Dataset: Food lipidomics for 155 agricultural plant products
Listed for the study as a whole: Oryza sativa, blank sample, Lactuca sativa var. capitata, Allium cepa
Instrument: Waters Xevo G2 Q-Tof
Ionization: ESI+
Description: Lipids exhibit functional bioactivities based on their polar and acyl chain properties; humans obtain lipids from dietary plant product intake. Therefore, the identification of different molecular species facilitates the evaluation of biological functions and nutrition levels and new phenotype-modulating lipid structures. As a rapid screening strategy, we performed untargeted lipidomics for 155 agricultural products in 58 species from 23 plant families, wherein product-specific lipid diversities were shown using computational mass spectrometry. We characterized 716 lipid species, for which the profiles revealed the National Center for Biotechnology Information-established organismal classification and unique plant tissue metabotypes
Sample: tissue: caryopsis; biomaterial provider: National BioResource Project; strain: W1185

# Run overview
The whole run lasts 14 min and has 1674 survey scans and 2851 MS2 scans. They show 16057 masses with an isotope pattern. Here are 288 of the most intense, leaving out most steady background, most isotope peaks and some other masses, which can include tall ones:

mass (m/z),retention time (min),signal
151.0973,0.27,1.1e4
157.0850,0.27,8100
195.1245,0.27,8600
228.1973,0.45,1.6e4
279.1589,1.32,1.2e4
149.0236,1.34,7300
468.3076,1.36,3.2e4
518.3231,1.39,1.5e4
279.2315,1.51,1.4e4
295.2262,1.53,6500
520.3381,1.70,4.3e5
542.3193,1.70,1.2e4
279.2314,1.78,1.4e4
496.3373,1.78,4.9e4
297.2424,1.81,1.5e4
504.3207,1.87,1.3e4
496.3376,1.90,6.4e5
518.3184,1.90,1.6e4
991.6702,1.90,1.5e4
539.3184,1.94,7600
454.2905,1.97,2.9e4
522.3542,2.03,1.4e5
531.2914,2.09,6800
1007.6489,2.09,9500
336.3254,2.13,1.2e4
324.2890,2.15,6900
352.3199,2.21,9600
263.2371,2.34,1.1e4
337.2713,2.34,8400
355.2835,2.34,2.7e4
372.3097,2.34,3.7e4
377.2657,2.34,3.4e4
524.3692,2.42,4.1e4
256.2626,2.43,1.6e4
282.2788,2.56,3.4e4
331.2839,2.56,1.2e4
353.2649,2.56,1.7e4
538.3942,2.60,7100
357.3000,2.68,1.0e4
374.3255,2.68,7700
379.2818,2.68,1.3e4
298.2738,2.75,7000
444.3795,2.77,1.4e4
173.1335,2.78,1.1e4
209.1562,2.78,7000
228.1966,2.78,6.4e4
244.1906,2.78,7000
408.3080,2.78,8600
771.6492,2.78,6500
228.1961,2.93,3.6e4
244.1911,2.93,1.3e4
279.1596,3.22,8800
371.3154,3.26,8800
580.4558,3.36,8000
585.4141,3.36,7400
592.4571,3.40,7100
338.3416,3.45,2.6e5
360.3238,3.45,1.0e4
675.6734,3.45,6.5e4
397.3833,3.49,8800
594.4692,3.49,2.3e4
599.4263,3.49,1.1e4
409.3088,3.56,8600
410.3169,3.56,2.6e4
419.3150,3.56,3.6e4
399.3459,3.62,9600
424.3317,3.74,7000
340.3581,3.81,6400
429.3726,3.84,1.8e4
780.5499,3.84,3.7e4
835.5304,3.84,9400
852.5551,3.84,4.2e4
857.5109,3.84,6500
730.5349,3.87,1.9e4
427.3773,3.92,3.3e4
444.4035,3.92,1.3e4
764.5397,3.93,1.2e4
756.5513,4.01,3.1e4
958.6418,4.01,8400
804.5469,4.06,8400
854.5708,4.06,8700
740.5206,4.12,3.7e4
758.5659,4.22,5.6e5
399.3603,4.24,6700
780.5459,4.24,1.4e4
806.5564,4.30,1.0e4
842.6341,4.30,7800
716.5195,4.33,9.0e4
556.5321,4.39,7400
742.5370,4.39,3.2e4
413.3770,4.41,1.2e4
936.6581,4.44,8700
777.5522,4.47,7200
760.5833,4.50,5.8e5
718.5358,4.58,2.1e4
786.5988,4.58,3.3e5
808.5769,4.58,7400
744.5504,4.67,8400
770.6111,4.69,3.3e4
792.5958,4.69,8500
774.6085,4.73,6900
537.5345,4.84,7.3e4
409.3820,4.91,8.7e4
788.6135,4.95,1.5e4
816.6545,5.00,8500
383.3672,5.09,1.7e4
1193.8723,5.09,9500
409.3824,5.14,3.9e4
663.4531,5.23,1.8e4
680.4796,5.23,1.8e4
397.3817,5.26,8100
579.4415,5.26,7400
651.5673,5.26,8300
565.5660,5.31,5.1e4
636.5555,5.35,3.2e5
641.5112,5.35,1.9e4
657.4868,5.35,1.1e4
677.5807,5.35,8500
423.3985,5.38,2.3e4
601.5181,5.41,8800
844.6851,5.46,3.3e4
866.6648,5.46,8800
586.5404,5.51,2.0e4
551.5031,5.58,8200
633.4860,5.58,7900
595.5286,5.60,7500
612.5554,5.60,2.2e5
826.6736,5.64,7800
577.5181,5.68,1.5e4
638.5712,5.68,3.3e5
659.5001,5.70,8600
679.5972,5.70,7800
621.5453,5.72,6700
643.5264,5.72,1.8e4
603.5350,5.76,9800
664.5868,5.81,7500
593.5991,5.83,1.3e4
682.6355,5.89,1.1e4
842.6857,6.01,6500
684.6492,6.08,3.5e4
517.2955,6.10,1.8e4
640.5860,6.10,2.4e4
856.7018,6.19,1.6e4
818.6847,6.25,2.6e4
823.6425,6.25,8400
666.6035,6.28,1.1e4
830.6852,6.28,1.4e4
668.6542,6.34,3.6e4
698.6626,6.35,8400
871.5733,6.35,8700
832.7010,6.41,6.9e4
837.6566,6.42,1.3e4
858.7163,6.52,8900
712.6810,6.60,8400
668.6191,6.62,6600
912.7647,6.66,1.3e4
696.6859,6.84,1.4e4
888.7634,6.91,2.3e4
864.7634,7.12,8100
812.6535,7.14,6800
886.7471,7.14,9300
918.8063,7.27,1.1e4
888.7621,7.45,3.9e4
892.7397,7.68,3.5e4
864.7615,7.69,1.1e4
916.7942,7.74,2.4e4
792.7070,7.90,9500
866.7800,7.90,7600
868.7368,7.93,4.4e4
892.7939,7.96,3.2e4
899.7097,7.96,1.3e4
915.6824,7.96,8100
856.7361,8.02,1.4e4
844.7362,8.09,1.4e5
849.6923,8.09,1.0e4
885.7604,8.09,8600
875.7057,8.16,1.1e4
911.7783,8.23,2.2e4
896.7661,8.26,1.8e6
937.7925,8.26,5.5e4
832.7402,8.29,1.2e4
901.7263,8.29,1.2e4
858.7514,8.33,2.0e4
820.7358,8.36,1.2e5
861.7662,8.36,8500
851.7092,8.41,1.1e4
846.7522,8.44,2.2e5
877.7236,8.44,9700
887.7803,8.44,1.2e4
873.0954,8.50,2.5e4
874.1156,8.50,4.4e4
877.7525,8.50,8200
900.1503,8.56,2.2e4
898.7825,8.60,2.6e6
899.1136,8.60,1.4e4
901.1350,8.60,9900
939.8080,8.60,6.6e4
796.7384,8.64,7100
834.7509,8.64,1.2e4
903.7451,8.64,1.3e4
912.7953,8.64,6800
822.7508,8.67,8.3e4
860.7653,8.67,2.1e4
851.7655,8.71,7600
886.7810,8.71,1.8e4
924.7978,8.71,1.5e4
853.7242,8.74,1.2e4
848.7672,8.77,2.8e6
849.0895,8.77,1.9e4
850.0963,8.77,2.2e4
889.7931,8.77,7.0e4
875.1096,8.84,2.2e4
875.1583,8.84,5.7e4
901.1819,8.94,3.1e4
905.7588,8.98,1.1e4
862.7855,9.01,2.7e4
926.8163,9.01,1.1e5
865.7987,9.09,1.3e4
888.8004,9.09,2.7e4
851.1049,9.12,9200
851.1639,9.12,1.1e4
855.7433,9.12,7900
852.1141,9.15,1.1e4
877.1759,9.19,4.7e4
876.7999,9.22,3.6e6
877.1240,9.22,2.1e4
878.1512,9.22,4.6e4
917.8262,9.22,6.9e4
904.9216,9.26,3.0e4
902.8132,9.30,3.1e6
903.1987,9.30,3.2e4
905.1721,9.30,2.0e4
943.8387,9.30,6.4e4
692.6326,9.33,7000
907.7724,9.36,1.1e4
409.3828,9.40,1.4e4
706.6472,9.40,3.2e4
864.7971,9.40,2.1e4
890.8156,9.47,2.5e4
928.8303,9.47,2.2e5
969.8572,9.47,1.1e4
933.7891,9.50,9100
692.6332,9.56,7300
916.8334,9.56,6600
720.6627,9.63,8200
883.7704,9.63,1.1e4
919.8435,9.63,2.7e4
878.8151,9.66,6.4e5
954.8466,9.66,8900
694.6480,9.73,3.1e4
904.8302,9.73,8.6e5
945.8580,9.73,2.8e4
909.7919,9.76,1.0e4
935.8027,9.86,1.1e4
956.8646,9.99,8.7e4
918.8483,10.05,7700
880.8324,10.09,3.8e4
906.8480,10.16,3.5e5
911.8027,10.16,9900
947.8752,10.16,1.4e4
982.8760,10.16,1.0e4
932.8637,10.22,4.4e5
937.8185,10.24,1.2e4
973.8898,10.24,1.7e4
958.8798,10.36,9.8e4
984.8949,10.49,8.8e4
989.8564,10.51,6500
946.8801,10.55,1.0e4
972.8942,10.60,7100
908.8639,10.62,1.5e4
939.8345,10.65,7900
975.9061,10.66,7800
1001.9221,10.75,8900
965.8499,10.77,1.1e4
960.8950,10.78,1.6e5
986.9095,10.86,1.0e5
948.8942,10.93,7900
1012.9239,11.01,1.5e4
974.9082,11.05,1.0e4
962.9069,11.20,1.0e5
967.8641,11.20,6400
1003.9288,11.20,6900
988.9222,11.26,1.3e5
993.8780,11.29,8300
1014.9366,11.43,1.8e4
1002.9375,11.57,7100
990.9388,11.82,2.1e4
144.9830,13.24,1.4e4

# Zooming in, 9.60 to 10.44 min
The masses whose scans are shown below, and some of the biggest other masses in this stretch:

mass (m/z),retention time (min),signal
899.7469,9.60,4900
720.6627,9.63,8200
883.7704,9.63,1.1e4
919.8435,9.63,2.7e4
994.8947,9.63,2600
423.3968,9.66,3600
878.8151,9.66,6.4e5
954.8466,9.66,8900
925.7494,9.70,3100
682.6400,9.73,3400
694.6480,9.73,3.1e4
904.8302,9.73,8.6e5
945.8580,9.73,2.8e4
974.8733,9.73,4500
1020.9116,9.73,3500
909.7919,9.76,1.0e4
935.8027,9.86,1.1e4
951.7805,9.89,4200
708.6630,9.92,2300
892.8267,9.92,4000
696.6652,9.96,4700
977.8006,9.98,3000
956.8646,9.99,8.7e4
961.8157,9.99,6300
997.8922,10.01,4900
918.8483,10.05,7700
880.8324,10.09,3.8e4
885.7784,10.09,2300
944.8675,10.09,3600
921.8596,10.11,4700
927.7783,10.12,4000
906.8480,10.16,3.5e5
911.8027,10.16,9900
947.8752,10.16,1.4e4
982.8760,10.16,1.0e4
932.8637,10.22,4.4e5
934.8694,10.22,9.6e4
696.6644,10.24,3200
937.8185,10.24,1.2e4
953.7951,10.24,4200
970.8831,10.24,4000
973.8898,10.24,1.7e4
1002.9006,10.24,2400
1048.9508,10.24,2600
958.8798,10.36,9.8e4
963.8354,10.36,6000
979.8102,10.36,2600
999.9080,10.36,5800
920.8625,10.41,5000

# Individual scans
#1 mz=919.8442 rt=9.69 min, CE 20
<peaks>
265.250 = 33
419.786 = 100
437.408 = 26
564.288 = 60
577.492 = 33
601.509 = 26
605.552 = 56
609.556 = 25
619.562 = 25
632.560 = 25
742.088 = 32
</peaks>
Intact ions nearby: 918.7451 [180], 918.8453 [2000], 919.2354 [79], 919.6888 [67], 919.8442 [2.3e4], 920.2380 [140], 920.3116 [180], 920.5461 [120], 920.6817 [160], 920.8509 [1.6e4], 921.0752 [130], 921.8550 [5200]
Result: Ion formula C57H111N2O6+; adduct and structure open. Another ion of the same compound would help confirm this.

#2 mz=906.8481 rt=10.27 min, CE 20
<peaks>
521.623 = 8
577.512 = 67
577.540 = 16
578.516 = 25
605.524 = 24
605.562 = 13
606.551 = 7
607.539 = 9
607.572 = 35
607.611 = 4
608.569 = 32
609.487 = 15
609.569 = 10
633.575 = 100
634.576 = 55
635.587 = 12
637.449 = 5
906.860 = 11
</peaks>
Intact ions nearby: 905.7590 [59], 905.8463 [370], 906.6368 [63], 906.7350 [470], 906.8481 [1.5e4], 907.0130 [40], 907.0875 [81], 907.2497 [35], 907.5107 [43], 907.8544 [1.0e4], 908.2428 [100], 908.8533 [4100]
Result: Ion formula C57H112NO6+; adduct and structure open. This scan alone may not settle the call.

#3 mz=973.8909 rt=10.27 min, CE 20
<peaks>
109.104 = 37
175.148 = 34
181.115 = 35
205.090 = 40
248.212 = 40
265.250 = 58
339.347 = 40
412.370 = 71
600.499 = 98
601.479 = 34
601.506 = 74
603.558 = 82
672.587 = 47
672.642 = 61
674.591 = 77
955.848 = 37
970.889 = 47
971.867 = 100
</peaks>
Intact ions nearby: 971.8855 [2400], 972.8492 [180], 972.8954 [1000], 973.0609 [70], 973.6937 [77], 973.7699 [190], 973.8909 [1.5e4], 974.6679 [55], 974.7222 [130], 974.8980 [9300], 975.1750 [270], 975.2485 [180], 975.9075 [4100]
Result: Ion formula C61H117N2O6+; adduct and structure open. Another ion of the same compound would help confirm this.
Peak assignments:
175.148 C13H19+
603.558 C36H75O6+
672.587 C43H78NO4+

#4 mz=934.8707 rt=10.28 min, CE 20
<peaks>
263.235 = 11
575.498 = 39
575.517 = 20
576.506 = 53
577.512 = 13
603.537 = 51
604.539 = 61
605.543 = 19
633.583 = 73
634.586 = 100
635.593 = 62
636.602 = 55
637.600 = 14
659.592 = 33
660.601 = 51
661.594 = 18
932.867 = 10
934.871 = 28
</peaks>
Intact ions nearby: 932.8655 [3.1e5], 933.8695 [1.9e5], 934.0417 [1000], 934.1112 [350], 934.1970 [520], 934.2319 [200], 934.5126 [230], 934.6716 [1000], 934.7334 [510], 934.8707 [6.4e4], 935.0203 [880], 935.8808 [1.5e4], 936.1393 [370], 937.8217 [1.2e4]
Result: Best ion formula, uncertain: C59H114NO6+.

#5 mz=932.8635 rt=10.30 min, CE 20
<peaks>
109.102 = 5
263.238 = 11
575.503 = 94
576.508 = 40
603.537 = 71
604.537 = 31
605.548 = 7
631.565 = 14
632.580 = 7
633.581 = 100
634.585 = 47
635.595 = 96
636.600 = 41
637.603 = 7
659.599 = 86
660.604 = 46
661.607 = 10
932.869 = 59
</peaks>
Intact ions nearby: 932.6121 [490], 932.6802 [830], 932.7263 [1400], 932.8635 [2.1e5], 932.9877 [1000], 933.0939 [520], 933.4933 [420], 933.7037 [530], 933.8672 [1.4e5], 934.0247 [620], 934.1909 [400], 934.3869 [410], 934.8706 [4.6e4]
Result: [M+NH4]+ of TG 56:2, C59H110O6 (rule-based lipid annotation). Only the total of carbons and double bonds is known.
Peak assignments:
109.102 C8H13+
263.238 C18H31O+
575.503 C37H67O4+
603.537 C39H71O4+
605.548 C39H73O4+
631.565 C41H75O4+
632.580 C37H78NO6+
633.581 C41H77O4+
635.595 C41H79O4+
659.599 C43H79O4+
932.869 C59H114NO6+ precursor

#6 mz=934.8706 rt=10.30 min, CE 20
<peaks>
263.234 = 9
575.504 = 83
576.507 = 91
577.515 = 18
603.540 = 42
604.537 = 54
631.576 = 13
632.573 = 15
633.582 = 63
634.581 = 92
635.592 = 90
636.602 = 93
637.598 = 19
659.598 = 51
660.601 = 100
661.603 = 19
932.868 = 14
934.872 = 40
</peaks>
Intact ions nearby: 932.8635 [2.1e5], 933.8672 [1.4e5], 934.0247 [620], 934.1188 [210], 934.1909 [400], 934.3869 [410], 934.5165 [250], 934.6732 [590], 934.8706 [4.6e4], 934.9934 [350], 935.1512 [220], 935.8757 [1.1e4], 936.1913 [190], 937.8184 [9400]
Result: Ion formula C59H114NO6+; adduct and structure open. Class: Glycerolipids. The selected precursor is its M+2 isotope peak.

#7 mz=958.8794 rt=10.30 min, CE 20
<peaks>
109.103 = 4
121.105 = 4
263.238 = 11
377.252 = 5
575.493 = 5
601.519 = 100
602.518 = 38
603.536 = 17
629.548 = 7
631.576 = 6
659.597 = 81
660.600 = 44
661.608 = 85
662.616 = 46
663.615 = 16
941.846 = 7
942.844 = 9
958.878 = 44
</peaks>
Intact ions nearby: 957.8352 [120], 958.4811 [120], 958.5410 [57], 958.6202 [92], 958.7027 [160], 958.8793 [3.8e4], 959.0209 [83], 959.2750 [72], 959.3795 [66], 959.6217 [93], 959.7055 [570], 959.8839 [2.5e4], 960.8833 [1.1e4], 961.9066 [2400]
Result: Ion formula C61H116NO6+; adduct and structure open. Class: Glycerolipids.
Peak assignments:
263.238 C18H31O+
601.519 C39H69O4+
602.518 C38H68NO4+
603.536 C39H71O4+
629.548 C41H73O4+
659.597 C43H79O4+
661.608 C43H81O4+
941.846 C61H113O6+
942.844 C60H112NO6+
958.878 C61H116NO6+ precursor

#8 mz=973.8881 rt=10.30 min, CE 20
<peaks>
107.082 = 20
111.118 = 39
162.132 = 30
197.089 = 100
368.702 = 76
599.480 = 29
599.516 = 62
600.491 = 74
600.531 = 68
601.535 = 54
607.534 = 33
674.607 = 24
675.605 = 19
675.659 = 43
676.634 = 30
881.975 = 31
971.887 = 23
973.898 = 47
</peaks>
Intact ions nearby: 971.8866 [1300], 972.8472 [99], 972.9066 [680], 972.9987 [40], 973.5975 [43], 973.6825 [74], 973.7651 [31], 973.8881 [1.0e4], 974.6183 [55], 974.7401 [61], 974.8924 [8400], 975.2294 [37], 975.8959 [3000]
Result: Ion formula C61H117N2O6+; adduct and structure open. Another ion of the same compound would help confirm this.
Peak assignments:
107.082 C3H11N2O2+
111.118 C8H15+
601.535 C38H69N2O3+
607.534 C38H71O5+
674.607 C43H80NO4+
675.605 C42H79N2O4+
973.898 C61H117N2O6+ precursor

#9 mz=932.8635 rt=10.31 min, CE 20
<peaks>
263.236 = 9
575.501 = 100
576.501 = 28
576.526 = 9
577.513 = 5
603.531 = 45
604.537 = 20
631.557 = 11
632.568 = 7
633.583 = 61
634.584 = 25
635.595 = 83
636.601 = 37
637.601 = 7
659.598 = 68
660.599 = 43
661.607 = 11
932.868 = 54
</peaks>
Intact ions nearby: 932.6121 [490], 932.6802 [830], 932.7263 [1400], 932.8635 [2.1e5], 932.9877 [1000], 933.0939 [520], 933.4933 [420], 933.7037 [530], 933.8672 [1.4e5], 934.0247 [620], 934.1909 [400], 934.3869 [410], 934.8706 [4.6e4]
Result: Ion formula C59H114NO6+; adduct and structure open. Class: Glycerolipids.
Peak assignments:
263.236 C18H31O+
575.501 C37H67O4+
576.501 C36H66NO4+
603.531 C39H71O4+
633.583 C41H77O4+
635.595 C41H79O4+
659.598 C43H79O4+
932.868 C59H114NO6+ precursor

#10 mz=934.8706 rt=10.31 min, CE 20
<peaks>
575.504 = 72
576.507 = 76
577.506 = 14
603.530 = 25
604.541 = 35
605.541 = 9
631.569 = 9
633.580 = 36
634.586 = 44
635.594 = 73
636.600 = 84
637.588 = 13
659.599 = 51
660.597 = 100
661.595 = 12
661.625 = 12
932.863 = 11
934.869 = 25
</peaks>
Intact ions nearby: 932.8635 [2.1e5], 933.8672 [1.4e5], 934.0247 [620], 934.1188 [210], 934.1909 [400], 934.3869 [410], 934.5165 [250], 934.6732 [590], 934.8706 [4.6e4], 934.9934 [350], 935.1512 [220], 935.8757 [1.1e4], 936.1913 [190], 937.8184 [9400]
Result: Ion formula C59H114NO6+; adduct and structure open. Class: Glycerolipids. The selected precursor is its M+2 isotope peak.

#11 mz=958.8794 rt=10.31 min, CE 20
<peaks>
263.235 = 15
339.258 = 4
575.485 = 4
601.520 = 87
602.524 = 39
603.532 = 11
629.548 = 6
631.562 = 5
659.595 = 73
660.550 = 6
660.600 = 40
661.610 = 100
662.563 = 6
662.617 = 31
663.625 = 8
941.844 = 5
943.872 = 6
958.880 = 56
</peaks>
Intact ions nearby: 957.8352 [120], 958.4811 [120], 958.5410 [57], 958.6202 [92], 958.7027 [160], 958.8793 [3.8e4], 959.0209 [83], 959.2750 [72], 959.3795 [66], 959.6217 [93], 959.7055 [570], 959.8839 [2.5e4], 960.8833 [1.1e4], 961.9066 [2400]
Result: Lipid: TG 58:3 (C61H112O6, [M+NH4]+). Sum composition; the individual chains are not resolved.
Peak assignments:
263.235 C18H31O+
601.520 C39H69O4+
603.532 C39H71O4+
629.548 C41H73O4+
631.562 C41H75O4+
659.595 C43H79O4+
661.610 C43H81O4+
663.625 C43H83O4+
958.880 C61H116NO6+ precursor

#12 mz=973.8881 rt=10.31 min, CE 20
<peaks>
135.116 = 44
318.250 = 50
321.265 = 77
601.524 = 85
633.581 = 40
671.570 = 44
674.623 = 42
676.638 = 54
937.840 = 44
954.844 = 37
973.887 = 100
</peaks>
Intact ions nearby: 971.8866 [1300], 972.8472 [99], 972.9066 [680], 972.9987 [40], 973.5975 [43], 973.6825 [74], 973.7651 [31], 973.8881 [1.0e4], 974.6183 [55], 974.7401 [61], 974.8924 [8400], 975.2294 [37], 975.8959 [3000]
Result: Ion formula C61H117N2O6+; adduct and structure open. Another ion of the same compound would help confirm this.
Peak assignments:
135.116 C10H15+
321.265 C17H37O5+
973.887 C61H117N2O6+ precursor

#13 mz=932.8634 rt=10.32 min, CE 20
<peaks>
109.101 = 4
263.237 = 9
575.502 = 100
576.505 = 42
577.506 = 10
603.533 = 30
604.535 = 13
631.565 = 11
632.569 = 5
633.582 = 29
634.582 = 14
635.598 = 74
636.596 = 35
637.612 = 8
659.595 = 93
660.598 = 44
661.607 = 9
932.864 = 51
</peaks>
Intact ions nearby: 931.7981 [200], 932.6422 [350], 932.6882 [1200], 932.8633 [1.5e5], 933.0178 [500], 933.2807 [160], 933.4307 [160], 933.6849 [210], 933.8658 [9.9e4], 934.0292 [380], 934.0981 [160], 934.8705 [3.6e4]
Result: Ion formula C59H114NO6+; adduct and structure open. Class: Glycerolipids. This scan alone may not settle the call.
Peak assignments:
263.237 C18H31O+
575.502 C37H67O4+
603.533 C39H71O4+
631.565 C41H75O4+
633.582 C41H77O4+
634.582 C40H76NO4+
635.598 C41H79O4+
636.596 C40H78NO4+
637.612 C41H81O4+
659.595 C43H79O4+
932.864 C59H114NO6+ precursor

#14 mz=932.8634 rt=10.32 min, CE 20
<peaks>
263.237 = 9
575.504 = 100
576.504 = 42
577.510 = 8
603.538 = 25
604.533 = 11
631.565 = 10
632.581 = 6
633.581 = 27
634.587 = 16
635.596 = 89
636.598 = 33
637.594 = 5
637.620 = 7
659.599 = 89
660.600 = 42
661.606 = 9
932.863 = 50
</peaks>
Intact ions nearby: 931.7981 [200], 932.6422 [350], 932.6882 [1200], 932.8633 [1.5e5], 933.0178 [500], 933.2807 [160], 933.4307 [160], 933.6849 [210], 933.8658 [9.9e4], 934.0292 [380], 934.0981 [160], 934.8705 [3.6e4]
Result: Ion formula C59H114NO6+; adduct and structure open. Class: Glycerolipids.
Peak assignments:
263.237 C18H31O+
575.504 C37H67O4+
576.504 C36H66NO4+
603.538 C39H71O4+
604.533 C38H70NO4+
631.565 C41H75O4+
632.581 C37H78NO6+
633.581 C41H77O4+
635.596 C41H79O4+
659.599 C43H79O4+
932.863 C59H114NO6+ precursor

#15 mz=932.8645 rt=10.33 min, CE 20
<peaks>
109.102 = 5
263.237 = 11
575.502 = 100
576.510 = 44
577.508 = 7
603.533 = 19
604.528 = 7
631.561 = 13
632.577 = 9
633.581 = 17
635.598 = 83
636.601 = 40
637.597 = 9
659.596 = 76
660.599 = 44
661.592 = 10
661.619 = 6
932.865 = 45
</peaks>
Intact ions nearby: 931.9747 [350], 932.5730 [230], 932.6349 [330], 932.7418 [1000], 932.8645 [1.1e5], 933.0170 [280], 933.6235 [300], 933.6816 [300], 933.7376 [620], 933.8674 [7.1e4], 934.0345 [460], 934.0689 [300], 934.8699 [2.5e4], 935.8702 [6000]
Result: Level 3: TG 56:2 | C59H110O6 | [M+NH4]+. Only the total of carbons and double bonds is known.
Peak assignments:
109.102 C8H13+
263.237 C18H31O+
575.502 C37H67O4+
603.533 C39H71O4+
604.528 C38H70NO4+
631.561 C41H75O4+
632.577 C37H78NO6+
633.581 C41H77O4+
635.598 C41H79O4+
659.596 C43H79O4+
932.865 C59H114NO6+ precursor

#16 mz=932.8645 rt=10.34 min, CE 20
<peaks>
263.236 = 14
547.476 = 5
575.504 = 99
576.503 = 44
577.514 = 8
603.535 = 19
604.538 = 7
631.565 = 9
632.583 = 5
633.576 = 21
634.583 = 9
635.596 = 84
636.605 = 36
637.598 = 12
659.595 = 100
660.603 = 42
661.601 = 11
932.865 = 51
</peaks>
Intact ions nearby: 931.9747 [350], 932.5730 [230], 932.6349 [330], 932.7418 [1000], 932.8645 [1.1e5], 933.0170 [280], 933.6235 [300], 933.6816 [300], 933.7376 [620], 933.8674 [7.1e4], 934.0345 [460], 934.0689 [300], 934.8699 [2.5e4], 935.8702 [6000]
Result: Ion formula C59H114NO6+; adduct and structure open. Class: Glycerolipids.
Peak assignments:
263.236 C18H31O+
547.476 C35H63O4+
575.504 C37H67O4+
576.503 C36H66NO4+
603.535 C39H71O4+
631.565 C41H75O4+
632.583 C37H78NO6+
635.596 C41H79O4+
659.595 C43H79O4+
932.865 C59H114NO6+ precursor

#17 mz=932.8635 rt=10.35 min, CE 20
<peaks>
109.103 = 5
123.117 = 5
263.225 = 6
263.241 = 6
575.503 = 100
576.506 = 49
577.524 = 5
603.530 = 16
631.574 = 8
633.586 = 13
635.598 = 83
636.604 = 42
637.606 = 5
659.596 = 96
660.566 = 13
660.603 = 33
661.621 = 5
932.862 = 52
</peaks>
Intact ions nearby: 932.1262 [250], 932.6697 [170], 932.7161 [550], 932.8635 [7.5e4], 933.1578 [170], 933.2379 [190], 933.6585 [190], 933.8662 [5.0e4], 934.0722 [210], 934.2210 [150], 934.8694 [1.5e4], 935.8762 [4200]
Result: triacylglycerol; TG 56:2; C59H110O6; [M+NH4]+. Sum composition; the individual chains are not resolved.
Peak assignments:
123.117 C9H15+
575.503 C37H67O4+
577.524 C37H69O4+
603.530 C39H71O4+
633.586 C41H77O4+
635.598 C41H79O4+
659.596 C43H79O4+
932.862 C59H114NO6+ precursor

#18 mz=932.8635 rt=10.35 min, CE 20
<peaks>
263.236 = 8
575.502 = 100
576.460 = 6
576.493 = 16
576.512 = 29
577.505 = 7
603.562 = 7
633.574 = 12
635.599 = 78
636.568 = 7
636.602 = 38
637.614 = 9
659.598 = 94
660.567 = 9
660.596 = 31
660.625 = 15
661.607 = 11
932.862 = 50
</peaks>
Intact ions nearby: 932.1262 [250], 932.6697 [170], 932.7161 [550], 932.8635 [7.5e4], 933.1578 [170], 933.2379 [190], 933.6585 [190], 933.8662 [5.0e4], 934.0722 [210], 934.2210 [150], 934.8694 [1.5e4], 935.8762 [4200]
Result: Ion formula C59H114NO6+; adduct and structure open. Class: Glycerolipids.
Peak assignments:
263.236 C18H31O+
575.502 C37H67O4+
635.599 C41H79O4+
637.614 C41H81O4+
659.598 C43H79O4+
660.596 C42H78NO4+
660.625 C43H82NO3+
932.862 C59H114NO6+ precursor

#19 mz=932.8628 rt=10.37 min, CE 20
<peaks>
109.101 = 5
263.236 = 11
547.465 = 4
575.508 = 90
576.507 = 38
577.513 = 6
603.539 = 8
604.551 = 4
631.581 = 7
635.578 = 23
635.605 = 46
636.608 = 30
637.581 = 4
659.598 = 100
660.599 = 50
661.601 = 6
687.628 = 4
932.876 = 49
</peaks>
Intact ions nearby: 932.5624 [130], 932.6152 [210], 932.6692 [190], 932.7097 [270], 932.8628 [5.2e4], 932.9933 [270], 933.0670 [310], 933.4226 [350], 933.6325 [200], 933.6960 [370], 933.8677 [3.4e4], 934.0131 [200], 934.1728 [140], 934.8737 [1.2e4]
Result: Best ion formula, uncertain: C59H114NO6+.
Peak assignments:
109.101 C8H13+
263.236 C18H31O+
575.508 C37H67O4+
603.539 C39H71O4+
659.598 C43H79O4+

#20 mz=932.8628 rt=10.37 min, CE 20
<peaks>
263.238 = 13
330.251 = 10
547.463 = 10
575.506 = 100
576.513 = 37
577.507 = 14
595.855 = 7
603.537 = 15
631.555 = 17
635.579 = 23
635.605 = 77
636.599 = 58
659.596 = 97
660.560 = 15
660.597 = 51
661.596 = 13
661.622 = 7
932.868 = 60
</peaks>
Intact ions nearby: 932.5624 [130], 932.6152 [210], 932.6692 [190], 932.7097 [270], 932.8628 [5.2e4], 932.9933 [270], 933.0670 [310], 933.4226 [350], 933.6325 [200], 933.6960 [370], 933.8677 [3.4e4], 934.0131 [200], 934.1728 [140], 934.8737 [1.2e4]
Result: Ion formula C59H114NO6+; adduct and structure open. Class: Glycerolipids.
Peak assignments:
263.238 C18H31O+
575.506 C37H67O4+
603.537 C39H71O4+
659.596 C43H79O4+
660.597 C42H78NO4+
932.868 C59H114NO6+ precursor

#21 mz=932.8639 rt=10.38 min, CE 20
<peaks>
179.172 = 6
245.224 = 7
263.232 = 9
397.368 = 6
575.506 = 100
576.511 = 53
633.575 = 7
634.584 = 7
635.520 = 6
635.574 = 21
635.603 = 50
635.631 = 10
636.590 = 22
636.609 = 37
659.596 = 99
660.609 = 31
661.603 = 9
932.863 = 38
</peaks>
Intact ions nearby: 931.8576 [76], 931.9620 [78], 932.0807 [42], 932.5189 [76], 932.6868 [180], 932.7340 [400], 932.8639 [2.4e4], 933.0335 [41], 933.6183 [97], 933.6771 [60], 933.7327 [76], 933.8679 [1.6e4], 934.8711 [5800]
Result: Ion formula C59H114NO6+; adduct and structure open. Class: Glycerolipids.
Peak assignments:
397.368 C25H49O3+
575.506 C37H67O4+
635.520 C39H71O6+
635.603 C41H79O4+
635.631 C42H83O3+
636.590 C40H78NO4+
659.596 C43H79O4+
660.609 C39H82NO6+
932.863 C59H114NO6+ precursor

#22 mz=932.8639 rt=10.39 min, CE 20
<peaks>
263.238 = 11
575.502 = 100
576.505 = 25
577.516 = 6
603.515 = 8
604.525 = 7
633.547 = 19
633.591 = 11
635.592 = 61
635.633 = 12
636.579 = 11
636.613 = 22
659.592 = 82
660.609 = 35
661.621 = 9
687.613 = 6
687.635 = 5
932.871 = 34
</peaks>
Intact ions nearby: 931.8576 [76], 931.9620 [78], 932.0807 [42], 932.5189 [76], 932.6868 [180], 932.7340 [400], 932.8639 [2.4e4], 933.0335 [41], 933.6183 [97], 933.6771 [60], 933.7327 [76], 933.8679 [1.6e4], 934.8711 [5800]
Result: Ion formula C59H114NO6+; adduct and structure open. Class: Glycerolipids.
Peak assignments:
263.238 C18H31O+
575.502 C37H67O4+
577.516 C37H69O4+
633.547 C40H73O5+
635.592 C41H79O4+
635.633 C42H83O3+
659.592 C43H79O4+
660.609 C39H82NO6+
932.871 C59H114NO6+ precursor

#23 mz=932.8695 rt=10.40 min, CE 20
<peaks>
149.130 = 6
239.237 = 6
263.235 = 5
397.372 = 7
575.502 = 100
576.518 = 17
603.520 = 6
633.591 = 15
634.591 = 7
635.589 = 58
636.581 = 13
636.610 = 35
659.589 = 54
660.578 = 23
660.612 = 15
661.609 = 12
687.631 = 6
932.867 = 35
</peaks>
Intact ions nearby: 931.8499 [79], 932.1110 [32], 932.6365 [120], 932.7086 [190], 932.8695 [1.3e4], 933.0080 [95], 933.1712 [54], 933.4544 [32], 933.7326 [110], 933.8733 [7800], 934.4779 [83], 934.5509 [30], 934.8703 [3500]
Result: Ion formula C59H114NO6+; adduct and structure open. Class: Glycerolipids.
Peak assignments:
239.237 C16H31O+
263.235 C18H31O+
575.502 C37H67O4+
576.518 C33H70NO6+
660.612 C39H82NO6+
661.609 C43H81O4+
687.631 C45H83O4+
932.867 C59H114NO6+ precursor

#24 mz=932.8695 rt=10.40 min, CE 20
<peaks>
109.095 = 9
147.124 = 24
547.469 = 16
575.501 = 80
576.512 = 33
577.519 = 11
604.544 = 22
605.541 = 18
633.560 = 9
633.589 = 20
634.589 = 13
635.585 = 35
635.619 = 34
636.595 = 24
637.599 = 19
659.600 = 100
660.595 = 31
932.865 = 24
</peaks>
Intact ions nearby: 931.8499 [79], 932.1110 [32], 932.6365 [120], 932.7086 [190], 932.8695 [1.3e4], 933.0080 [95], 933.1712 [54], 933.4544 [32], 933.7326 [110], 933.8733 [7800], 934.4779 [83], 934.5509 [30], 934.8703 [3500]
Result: Ion formula C59H114NO6+; adduct and structure open. Class: Glycerolipids.
Peak assignments:
547.469 C35H63O4+
575.501 C37H67O4+
577.519 C37H69O4+
636.595 C40H78NO4+
659.600 C43H79O4+
660.595 C42H78NO4+
932.865 C59H114NO6+ precursor

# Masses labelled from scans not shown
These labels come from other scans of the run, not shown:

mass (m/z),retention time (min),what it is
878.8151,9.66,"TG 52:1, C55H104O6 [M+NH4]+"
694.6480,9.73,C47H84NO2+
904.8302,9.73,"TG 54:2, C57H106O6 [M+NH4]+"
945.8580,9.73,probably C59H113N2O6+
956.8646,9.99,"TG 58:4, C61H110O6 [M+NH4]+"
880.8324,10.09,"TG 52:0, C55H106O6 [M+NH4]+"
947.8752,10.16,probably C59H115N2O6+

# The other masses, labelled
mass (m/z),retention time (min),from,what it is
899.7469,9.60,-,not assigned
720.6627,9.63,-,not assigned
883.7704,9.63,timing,probably [M+Na]+ of the molecule that gives 878.8151 (TG 52:1)
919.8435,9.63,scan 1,probably C57H111N2O6+
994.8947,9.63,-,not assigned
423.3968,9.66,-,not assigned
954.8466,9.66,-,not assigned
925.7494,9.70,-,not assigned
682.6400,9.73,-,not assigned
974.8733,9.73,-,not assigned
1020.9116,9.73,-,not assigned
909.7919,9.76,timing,probably [M+Na]+ of the molecule that gives 904.8302 (TG 54:2)
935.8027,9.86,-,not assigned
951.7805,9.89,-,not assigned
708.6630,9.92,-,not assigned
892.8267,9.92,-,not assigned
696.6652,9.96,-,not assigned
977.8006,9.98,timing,probably [M+K]+ of the molecule that gives 956.8646 (TG 58:4)
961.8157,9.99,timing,probably [M+Na]+ of the molecule that gives 956.8646 (TG 58:4)
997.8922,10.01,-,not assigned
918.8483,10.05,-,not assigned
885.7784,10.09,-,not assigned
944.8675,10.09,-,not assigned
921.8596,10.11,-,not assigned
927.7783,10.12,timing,probably [M+K]+ of the molecule that gives 906.8480 (C57H108O6)
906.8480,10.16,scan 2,"probably C57H112NO6+, which with 911.8027 and 927.7783 fits [M+NH4]+ of C57H108O6"
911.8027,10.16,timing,probably [M+Na]+ of the molecule that gives 906.8480 (C57H108O6)
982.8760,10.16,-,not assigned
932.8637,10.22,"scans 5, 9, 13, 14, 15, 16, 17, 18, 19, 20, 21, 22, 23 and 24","TG 56:2, C59H110O6 [M+NH4]+"
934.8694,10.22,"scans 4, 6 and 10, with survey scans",probably an isotope peak of 932.8637
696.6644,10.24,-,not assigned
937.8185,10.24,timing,probably [M+Na]+ of the molecule that gives 932.8637 (TG 56:2)
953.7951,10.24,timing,probably [M+K]+ of the molecule that gives 932.8637 (TG 56:2)
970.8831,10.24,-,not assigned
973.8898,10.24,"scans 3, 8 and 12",probably C61H117N2O6+
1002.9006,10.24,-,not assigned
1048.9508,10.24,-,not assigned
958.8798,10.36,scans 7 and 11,"TG 58:3, C61H112O6 [M+NH4]+"
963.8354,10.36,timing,probably [M+Na]+ of the molecule that gives 958.8798 (TG 58:3)
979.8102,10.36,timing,probably [M+K]+ of the molecule that gives 958.8798 (TG 58:3)
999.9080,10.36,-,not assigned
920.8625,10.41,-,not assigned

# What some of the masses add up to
- At 9.66 min, 2 masses probably come from one molecule, TG 52:1 (C55H104O6): 878.8151 [M+NH4]+ and 883.7704 [M+Na]+.
- At 9.73 min, 2 masses probably come from one molecule, TG 54:2 (C57H106O6): 904.8302 [M+NH4]+ and 909.7919 [M+Na]+.
- At 9.99 min, 3 masses probably come from one molecule, TG 58:4 (C61H110O6): 956.8646 [M+NH4]+, 961.8157 [M+Na]+ and 977.8006 [M+K]+.
- At 10.16 min, 3 masses probably come from one molecule, C57H108O6: 906.8480 [M+NH4]+, 911.8027 [M+Na]+ and 927.7783 [M+K]+.
- At 10.22 min, 3 masses probably come from one molecule, TG 56:2 (C59H110O6): 932.8637 [M+NH4]+, 937.8185 [M+Na]+ and 953.7951 [M+K]+.
- At 10.36 min, 3 masses probably come from one molecule, TG 58:3 (C61H112O6): 958.8798 [M+NH4]+, 963.8354 [M+Na]+ and 979.8102 [M+K]+.